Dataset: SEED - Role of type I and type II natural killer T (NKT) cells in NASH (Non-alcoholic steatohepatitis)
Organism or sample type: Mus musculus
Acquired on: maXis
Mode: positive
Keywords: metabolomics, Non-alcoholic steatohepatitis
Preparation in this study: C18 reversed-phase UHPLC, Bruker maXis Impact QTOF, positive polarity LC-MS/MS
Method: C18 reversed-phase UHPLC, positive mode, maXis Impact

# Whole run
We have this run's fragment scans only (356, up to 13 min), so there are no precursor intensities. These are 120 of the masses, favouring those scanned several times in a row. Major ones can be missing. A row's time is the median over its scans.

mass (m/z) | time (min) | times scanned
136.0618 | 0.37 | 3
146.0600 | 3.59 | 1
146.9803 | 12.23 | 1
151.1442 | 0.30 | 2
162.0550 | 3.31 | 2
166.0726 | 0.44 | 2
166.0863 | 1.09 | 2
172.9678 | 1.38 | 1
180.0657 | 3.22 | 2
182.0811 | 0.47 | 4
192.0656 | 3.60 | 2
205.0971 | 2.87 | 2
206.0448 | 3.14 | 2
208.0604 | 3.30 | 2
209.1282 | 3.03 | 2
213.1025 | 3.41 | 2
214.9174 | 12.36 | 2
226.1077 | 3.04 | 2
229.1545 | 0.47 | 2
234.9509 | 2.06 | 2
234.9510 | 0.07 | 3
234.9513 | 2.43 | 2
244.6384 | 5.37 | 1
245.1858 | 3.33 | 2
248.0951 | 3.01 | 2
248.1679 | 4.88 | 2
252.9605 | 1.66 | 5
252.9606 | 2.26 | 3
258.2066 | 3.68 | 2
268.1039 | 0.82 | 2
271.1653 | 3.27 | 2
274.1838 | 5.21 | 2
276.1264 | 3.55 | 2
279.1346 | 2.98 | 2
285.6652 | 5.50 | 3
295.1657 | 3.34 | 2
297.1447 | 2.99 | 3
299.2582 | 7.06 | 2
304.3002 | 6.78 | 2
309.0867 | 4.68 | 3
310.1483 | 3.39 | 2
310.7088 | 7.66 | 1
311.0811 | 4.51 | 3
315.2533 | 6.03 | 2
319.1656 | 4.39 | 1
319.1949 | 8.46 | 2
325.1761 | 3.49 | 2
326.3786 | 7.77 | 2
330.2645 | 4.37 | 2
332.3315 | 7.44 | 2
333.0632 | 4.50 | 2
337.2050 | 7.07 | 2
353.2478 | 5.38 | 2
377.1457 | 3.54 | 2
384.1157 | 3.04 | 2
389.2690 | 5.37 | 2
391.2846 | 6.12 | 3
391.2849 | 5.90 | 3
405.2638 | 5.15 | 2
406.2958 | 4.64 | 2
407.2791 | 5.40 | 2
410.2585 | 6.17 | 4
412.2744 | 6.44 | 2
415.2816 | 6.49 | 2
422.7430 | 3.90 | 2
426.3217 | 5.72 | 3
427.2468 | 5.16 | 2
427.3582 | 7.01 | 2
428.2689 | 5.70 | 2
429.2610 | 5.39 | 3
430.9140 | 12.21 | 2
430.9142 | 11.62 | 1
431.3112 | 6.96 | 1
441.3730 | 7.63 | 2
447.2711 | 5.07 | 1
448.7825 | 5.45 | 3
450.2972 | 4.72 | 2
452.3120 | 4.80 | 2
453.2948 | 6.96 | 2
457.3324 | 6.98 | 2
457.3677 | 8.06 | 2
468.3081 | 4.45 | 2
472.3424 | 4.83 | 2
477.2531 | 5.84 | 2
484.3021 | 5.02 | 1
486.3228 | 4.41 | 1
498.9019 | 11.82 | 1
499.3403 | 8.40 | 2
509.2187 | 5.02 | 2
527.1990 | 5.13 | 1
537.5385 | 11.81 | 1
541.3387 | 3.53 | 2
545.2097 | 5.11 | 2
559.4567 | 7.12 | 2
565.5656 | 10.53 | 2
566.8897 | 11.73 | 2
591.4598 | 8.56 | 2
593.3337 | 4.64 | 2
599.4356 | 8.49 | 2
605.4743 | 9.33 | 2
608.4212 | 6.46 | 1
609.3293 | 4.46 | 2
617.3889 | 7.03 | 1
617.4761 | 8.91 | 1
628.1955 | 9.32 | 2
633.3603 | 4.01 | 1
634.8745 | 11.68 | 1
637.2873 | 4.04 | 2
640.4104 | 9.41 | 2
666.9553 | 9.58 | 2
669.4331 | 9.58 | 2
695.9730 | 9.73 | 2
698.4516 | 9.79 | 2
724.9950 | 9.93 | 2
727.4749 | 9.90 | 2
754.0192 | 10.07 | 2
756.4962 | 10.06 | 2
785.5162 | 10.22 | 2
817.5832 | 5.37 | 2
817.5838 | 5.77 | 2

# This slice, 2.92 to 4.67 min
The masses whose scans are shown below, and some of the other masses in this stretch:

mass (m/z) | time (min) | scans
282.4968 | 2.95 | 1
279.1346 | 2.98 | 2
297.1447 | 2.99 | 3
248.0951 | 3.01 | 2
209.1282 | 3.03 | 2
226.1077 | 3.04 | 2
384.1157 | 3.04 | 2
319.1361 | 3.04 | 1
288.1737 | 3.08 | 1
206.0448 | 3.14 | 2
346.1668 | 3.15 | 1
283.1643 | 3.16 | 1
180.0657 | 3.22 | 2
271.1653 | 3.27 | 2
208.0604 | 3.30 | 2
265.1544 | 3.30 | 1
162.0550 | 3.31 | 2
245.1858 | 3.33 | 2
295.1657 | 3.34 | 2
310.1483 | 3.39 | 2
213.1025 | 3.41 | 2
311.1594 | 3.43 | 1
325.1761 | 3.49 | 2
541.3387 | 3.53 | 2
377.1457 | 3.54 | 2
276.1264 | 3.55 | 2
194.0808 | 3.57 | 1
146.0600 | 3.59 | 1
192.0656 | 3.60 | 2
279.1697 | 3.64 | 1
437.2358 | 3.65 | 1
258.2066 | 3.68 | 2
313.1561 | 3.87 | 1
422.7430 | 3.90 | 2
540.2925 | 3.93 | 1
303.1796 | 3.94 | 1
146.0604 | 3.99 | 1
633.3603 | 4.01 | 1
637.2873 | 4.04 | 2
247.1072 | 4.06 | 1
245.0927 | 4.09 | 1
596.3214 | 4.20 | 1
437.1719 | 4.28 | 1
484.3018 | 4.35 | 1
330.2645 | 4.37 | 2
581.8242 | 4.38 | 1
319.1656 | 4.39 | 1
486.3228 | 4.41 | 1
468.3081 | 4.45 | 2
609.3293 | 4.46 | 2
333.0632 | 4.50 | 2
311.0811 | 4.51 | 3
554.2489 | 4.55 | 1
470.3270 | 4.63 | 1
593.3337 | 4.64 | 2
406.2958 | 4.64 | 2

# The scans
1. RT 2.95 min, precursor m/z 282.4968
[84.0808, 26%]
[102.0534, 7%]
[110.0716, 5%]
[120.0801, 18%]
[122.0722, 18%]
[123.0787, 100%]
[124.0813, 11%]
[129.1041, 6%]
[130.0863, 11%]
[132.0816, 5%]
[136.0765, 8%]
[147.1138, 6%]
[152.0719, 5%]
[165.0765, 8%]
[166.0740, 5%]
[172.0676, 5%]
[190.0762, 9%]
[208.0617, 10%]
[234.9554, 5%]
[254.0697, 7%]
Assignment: Not annotated.

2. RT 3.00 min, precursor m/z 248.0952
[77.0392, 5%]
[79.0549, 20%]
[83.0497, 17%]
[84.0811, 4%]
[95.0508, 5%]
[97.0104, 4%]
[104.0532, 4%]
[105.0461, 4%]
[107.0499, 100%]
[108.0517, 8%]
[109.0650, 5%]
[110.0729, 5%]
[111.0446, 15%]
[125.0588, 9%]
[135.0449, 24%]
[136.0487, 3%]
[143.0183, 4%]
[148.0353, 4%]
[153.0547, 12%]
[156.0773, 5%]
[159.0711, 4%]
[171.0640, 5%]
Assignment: Assigned ions: 135.0449 C8H7O2+, 107.0499 C7H7O+, 79.0549 C6H7+. Ion formula probably C10H18NO4S+.

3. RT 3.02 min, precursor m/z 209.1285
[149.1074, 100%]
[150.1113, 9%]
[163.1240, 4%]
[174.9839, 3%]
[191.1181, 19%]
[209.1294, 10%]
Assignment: Ion formula probably C11H17N2O2+. This spectrum alone may not be enough to confirm it.

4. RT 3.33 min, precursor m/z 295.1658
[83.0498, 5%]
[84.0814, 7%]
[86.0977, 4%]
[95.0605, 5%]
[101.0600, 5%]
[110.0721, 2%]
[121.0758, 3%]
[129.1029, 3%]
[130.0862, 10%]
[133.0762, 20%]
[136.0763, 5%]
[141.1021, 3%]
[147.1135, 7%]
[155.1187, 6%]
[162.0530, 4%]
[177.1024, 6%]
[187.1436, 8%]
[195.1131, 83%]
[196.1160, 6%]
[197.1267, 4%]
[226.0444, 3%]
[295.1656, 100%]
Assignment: Ion formula probably C15H23N2O4+.

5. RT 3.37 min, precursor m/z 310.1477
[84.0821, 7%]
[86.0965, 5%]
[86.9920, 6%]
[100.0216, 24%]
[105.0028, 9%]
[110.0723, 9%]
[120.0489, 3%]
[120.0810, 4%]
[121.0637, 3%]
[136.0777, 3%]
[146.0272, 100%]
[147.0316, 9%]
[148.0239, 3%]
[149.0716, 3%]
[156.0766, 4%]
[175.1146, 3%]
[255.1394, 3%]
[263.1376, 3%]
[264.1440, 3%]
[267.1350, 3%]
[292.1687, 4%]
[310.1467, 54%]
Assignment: C16H24NO3S+; most likely C16H23NO3S as [M+H]+. No structure assigned. A better scan would help confirm this.
Possible structures for C16H23NO3S [M+H]+ (probability): CCC(C)(C)c1ccc(OCC2NC(C(=O)O)CS2)cc1 21%; Cc1ccc(C(C)(C)C)c(OCC2NC(C(=O)O)CS2)c1 4%; none of these 75%

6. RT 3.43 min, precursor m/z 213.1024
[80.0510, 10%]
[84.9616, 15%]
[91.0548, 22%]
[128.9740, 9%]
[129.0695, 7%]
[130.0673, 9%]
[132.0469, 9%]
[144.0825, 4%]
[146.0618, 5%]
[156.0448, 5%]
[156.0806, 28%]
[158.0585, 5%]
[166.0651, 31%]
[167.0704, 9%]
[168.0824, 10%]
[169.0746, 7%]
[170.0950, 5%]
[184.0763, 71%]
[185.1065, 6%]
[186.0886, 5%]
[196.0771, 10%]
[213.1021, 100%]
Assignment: Tentative formulas, best first: C13H13N2O+, score 0.91. If right, neutral C13H12N2O, [M+H]+. Under C13H13N2O+: peaks explained: 185.1065 C12H13N2+, 184.0763 C12H10NO+, 166.0651 C12H8N+, 156.0806 C11H10N+, 129.0695 C10H9+, 91.0548 C7H7+.

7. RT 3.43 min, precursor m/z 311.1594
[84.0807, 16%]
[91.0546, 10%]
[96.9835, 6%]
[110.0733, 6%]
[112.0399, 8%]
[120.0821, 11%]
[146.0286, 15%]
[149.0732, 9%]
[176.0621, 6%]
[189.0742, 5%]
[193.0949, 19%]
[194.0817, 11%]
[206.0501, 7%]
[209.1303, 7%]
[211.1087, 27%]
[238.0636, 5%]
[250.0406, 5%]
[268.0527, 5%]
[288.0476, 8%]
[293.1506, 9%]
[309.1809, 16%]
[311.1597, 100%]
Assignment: Small ions: 91.0546 C7H7+, 84.0807 C5H10N+.

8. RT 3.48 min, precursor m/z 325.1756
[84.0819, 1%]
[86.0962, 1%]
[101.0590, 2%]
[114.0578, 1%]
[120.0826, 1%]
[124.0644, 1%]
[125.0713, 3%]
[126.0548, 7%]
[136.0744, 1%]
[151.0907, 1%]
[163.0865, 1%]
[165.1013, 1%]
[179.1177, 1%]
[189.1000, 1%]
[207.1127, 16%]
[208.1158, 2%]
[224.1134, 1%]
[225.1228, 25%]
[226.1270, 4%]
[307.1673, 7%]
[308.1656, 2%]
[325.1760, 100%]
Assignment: Ion formula probably C16H25N2O5+. A better scan would help confirm this.

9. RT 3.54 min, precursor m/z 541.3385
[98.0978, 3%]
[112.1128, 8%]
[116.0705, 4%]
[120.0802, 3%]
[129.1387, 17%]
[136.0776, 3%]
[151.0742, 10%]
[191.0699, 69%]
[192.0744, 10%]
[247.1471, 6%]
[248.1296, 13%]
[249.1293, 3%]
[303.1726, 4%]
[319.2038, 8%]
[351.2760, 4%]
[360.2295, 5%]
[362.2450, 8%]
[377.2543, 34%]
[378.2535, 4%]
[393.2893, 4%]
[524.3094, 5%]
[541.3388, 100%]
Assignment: Fragments: 377.2543 C20H33N4O3+, 191.0699 C11H11O3+, 129.1387 C7H17N2+. C30H45N4O5+; most likely C30H44N4O5 as [M+H]+. No structure assigned.

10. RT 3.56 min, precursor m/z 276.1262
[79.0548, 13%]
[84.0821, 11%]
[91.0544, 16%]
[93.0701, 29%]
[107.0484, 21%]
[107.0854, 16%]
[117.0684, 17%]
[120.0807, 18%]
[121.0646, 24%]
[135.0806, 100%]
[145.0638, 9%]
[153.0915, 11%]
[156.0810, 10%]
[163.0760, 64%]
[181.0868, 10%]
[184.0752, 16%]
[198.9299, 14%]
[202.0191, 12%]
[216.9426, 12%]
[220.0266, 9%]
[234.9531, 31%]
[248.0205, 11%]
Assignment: Fragment formulas: 163.0760 C10H11O2+, 135.0806 C9H11O+, 93.0701 C7H9+. Ion formula probably C12H22NO4S+.

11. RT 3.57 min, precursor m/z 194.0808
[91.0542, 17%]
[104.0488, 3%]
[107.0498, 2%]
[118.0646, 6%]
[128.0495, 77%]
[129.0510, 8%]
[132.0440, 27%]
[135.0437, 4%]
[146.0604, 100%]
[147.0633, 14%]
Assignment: Assigned product ions: 146.0604 C9H8NO+, 132.0440 C8H6NO+, 128.0495 C9H6N+. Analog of (2-oxo-2,3-dihydro-1H-indol-3-yl)acetic acid (O=C(O)CC1C(=O)Nc2ccccc21); mass difference +2.0157, +H2. So [M+H]+ of C10H11NO3. Most simply two more hydrogens (a reduced form), position undetermined. The scaffold is a hypothesis.

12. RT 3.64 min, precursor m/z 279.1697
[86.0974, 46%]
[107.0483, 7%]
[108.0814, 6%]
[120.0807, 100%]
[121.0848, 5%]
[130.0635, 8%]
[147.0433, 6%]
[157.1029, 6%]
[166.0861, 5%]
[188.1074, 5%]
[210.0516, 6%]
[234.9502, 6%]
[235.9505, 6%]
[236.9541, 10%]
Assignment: Tentatively 2-[[(2S)-2-amino-3-phenylpropanoyl]amino]hexanoic acid, CCCCC(NC(=O)C(N)Cc1ccccc1)C(=O)O or a related isomer (C15H22N2O3, [M+H]+). Likely class: Carboxylic acids and derivatives. A better scan would help confirm this.

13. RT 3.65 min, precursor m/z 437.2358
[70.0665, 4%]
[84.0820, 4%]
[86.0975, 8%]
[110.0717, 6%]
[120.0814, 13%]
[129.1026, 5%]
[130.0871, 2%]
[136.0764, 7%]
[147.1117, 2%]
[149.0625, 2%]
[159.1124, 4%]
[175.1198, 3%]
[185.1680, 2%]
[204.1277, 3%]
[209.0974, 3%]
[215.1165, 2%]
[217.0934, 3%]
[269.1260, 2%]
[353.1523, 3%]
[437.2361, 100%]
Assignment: Small ions: 159.1124 C7H15N2O2+, 129.1026 C6H13N2O+, 110.0717 C5H8N3+.

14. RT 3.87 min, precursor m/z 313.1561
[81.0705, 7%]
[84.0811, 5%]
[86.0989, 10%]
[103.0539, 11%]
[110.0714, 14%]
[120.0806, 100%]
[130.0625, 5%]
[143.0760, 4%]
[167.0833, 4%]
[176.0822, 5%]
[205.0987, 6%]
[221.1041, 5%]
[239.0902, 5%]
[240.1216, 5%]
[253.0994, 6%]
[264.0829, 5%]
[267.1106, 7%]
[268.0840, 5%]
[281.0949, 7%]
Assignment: Assigned ions: 120.0806 C8H10N+, 103.0539 C8H7+, 84.0811 C5H10N+, 81.0705 C6H9+. [M+H]+ of C18H20N2O3; probably Phe-Phe, NC(Cc1ccccc1)C(=O)NC(Cc1ccccc1)C(=O)O or a near isomer.

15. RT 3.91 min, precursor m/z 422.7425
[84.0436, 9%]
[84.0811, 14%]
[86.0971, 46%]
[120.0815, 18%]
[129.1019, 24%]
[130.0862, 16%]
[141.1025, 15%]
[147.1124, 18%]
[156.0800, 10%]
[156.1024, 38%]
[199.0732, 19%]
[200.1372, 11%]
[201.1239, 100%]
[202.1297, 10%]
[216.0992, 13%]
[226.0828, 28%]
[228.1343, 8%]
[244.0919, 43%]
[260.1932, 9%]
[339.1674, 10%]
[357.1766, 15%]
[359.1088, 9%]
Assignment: Small ions: 156.1024 C8H14NO2+, 141.1025 C7H13N2O+, 130.0862 C6H12NO2+, 129.1019 C6H13N2O+, 84.0811 C5H10N+.

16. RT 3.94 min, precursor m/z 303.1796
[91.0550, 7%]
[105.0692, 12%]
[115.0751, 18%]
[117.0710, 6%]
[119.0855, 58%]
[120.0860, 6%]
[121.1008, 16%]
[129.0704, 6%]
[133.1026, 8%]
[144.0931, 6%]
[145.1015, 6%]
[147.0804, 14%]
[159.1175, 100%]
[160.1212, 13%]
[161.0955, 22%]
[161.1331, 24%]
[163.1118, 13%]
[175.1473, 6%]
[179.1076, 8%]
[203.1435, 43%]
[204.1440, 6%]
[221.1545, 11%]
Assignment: Assigned product ions: 159.1175 C12H15+, 119.0855 C9H11+. Ion formula probably C15H27O6+.

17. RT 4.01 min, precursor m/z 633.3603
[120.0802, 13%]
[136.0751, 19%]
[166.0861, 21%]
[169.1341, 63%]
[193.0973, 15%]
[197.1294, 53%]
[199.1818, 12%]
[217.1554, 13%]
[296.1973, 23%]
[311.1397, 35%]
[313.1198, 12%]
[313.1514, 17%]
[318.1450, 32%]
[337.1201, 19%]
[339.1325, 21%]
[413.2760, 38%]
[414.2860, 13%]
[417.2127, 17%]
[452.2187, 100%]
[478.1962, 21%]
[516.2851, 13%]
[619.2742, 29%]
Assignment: Assigned product ions: 413.2760 C20H37N4O5+, 197.1294 C10H17N2O2+, 169.1341 C9H17N2O+. Ion formula probably C31H49N6O8+.
Possible structures for C31H48N6O8 [M+H]+ (probability): CC(C)C(NC(=O)C(NC(=O)C(NC(=O)C1CCCN1C(=O)C(Cc1ccc(O)cc1)NC(=O)CN)C(C)C)C(C)C)C(=O)O (in silico) 21%; none of these 79%

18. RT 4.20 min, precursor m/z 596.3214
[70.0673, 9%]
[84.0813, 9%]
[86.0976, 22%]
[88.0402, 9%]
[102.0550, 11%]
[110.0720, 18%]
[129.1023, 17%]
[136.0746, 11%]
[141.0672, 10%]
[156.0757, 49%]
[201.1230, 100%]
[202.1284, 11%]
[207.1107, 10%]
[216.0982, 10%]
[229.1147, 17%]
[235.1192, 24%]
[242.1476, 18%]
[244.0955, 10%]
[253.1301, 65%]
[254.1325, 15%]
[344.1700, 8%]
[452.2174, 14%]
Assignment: Small ions: 129.1023 C6H13N2O+, 102.0550 C4H8NO2+, 84.0813 C5H10N+.

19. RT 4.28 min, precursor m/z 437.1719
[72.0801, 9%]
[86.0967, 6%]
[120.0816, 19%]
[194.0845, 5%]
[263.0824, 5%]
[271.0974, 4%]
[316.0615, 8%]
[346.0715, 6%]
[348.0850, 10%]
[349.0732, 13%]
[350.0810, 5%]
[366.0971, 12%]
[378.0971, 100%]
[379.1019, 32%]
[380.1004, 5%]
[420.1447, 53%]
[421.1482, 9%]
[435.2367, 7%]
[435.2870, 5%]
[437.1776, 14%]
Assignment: Mass differences fit NH3 to 420.1447. Small ions: 86.0967 C5H12N+.

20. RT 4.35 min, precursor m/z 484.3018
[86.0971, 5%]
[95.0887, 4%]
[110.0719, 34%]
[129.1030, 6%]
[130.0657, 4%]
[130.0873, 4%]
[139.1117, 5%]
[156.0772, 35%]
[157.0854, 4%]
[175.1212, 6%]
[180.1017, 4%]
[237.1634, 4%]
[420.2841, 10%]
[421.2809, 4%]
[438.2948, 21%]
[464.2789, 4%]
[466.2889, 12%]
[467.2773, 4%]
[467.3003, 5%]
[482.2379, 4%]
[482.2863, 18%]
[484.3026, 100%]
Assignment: Small ions: 156.0772 C6H10N3O2+, 139.1117 C9H15O+.

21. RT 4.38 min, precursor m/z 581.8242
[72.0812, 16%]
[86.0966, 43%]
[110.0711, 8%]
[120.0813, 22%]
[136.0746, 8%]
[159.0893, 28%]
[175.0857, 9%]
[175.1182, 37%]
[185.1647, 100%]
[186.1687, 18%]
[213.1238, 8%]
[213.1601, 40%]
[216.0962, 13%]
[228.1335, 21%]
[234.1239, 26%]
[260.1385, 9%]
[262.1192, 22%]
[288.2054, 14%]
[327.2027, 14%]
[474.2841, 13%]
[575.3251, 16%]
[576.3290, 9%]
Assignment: Small ions: 120.0813 C8H10N+, 110.0711 C5H8N3+, 86.0966 C5H12N+, 72.0812 C4H10N+.

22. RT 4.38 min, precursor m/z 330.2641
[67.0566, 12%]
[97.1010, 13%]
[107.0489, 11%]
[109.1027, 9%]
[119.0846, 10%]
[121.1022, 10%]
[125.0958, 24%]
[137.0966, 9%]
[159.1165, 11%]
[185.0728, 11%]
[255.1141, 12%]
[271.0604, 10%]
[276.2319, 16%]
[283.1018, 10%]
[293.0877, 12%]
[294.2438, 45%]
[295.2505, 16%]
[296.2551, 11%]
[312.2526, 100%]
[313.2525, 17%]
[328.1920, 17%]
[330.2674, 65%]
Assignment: Tentative formulas, best first: C18H36NO4+, score 0.92. If right, neutral C18H35NO4, [M+H]+. Under C18H36NO4+: assigned ions: 312.2526 C18H34NO3+, 294.2438 C18H32NO2+, 125.0958 C8H13O+. Mass differences fit H2O to 312.2526, 2 H2O to 294.2438, 3 H2O to 276.2319.

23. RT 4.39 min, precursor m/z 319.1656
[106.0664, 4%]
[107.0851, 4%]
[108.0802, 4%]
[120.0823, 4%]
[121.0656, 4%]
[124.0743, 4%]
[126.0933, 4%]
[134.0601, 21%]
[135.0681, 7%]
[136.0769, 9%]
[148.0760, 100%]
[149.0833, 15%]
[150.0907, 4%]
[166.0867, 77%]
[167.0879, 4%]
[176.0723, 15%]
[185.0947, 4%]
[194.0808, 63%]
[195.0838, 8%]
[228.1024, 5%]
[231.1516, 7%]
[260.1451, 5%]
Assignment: Assigned ions: 194.0808 C10H12NO3+, 166.0867 C9H12NO2+, 148.0760 C9H10NO+, 134.0601 C8H8NO+. C17H23N2O4+; most likely C17H22N2O4 as [M+H]+. No structure assigned.

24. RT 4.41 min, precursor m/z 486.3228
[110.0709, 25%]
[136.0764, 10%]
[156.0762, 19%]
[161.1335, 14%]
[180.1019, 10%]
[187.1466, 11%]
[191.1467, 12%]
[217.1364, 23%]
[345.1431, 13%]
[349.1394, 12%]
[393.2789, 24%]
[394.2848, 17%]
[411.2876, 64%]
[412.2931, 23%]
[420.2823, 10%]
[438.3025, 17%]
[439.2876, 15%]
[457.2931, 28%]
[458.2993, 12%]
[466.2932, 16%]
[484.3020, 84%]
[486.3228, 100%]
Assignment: Small ions: 110.0709 C5H8N3+.

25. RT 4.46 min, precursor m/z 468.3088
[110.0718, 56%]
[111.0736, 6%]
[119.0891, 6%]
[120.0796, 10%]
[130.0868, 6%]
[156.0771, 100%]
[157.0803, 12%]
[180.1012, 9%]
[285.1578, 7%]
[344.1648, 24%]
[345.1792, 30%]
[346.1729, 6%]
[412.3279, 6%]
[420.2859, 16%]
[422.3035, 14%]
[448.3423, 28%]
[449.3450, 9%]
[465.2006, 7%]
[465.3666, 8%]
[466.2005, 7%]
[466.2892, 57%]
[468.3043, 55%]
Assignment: Fragment formulas: 156.0771 C6H10N3O2+, 110.0718 C5H8N3+. Ion formula probably C24H42N3O6+.

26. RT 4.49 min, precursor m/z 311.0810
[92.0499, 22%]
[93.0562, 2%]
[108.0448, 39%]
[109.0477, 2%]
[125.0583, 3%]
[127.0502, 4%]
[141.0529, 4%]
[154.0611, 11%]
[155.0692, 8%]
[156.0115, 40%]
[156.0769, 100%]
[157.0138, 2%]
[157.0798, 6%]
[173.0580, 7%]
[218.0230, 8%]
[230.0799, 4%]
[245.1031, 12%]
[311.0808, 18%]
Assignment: Assigned ions: 156.0769 C6H10N3O2+, 156.0115 C6H6NO2S+. [M+H]+ of C12H14N4O4S, probably Sulfadimethoxine, COc1cc(NS(=O)(=O)c2ccc(N)cc2)nc(OC)n1. Likely class: Benzene and substituted derivatives.
Possible structures for C12H14N4O4S [M+H]+ (probability): Sulfadimethoxine, COc1cc(NS(=O)(=O)c2ccc(N)cc2)nc(OC)n1 79%; sulphamoprine, COc1cc(OC)nc(NS(=O)(=O)c2ccc(N)cc2)n1 9%; Sulfadoxine, COc1ncnc(NS(=O)(=O)c2ccc(N)cc2)c1OC 5%; none of these 7%

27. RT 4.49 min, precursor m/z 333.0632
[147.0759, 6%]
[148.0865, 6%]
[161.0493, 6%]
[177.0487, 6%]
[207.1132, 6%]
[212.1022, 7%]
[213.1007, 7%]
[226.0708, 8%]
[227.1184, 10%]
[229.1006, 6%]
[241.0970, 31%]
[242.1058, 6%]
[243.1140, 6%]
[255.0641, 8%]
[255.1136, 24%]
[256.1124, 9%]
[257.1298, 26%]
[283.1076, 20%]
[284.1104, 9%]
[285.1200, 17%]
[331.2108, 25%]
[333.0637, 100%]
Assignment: Elutes with scan 26, and the two masses fit one molecule, C12H14N4O4S, as [M+H]+ there and [M+Na]+ here. That would make the ion C12H14N4NaO4S+.

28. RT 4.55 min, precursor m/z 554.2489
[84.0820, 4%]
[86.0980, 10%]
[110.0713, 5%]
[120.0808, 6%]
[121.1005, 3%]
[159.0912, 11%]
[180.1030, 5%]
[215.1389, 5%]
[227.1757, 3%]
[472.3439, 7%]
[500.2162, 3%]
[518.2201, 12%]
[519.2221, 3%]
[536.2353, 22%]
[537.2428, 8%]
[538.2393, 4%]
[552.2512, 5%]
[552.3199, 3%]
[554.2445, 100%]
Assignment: Mass differences fit 3 H2O to 500.2162. Small ions: 120.0808 C8H10N+, 110.0713 C5H8N3+.

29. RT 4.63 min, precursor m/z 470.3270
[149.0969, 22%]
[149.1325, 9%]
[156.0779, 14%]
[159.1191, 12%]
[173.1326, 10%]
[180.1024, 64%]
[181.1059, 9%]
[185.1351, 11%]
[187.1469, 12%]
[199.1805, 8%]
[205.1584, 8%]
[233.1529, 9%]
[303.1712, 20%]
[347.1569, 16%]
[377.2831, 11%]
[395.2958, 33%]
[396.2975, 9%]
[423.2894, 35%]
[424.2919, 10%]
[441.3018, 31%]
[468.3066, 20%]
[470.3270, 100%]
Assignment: Mass differences fit C2H5NO2 to 395.2958. Small ions: 173.1326 C13H17+, 149.1325 C11H17+.

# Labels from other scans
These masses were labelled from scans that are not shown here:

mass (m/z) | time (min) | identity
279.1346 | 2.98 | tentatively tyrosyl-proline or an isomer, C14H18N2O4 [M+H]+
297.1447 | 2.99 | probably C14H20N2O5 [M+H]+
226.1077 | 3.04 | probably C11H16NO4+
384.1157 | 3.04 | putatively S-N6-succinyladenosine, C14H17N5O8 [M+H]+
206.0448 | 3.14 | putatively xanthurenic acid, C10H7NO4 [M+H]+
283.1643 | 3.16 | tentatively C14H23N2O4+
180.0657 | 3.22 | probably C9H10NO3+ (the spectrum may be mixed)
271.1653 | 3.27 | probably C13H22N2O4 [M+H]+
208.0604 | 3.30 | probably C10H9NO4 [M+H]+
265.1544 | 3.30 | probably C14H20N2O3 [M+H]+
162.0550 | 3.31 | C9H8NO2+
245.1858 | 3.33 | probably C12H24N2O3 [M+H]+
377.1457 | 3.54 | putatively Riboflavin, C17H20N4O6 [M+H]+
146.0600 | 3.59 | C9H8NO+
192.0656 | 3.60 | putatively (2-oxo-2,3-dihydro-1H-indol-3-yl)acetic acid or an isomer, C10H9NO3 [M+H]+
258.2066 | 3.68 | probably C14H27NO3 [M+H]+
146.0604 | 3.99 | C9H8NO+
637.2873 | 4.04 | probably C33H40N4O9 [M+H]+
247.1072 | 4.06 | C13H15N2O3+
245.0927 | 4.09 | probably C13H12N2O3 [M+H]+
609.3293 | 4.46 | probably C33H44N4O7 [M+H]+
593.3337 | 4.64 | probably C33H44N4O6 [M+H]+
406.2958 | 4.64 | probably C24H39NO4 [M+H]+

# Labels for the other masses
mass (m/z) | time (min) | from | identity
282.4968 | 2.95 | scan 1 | no label
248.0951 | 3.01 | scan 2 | tentatively C10H18NO4S+
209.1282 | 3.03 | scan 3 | tentatively C11H17N2O2+
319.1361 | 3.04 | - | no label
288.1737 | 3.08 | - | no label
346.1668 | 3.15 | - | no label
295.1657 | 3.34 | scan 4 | tentatively C15H23N2O4+
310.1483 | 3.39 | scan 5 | probably C16H23NO3S [M+H]+
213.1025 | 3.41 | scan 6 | no label
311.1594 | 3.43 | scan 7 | no label
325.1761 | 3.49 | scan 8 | tentatively C16H25N2O5+
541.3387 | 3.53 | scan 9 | probably C30H44N4O5 [M+H]+
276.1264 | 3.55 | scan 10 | tentatively C12H22NO4S+
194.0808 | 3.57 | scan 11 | probably C10H11NO3 [M+H]+
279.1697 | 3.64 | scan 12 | tentatively 2-[[(2S)-2-amino-3-phenylpropanoyl]amino]hexanoic acid or an isomer, C15H22N2O3 [M+H]+
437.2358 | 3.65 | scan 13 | no label
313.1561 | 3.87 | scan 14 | likely Phe-Phe or an isomer, C18H20N2O3 [M+H]+
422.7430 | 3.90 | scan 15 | no label
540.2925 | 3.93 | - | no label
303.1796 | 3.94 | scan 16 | tentatively C15H27O6+
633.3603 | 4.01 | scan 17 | tentatively C31H49N6O8+
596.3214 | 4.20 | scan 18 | no label
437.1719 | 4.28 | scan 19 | no label
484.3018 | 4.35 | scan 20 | no label
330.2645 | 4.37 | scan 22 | no label
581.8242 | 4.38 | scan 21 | no label
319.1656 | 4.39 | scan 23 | probably C17H22N2O4 [M+H]+
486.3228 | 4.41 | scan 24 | no label
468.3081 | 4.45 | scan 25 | tentatively C24H42N3O6+
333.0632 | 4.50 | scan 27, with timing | probably [M+Na]+ of the molecule that gives 311.0811 (likely Sulfadimethoxine), often an added standard
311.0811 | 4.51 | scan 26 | likely Sulfadimethoxine, C12H14N4O4S [M+H]+, often an added standard
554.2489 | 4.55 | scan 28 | no label
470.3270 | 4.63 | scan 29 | no label

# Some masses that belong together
- At 4.51 min, 2 masses probably come from one molecule, likely Sulfadimethoxine (C12H14N4O4S), often an added standard: 311.0811 [M+H]+ and 333.0632 [M+Na]+.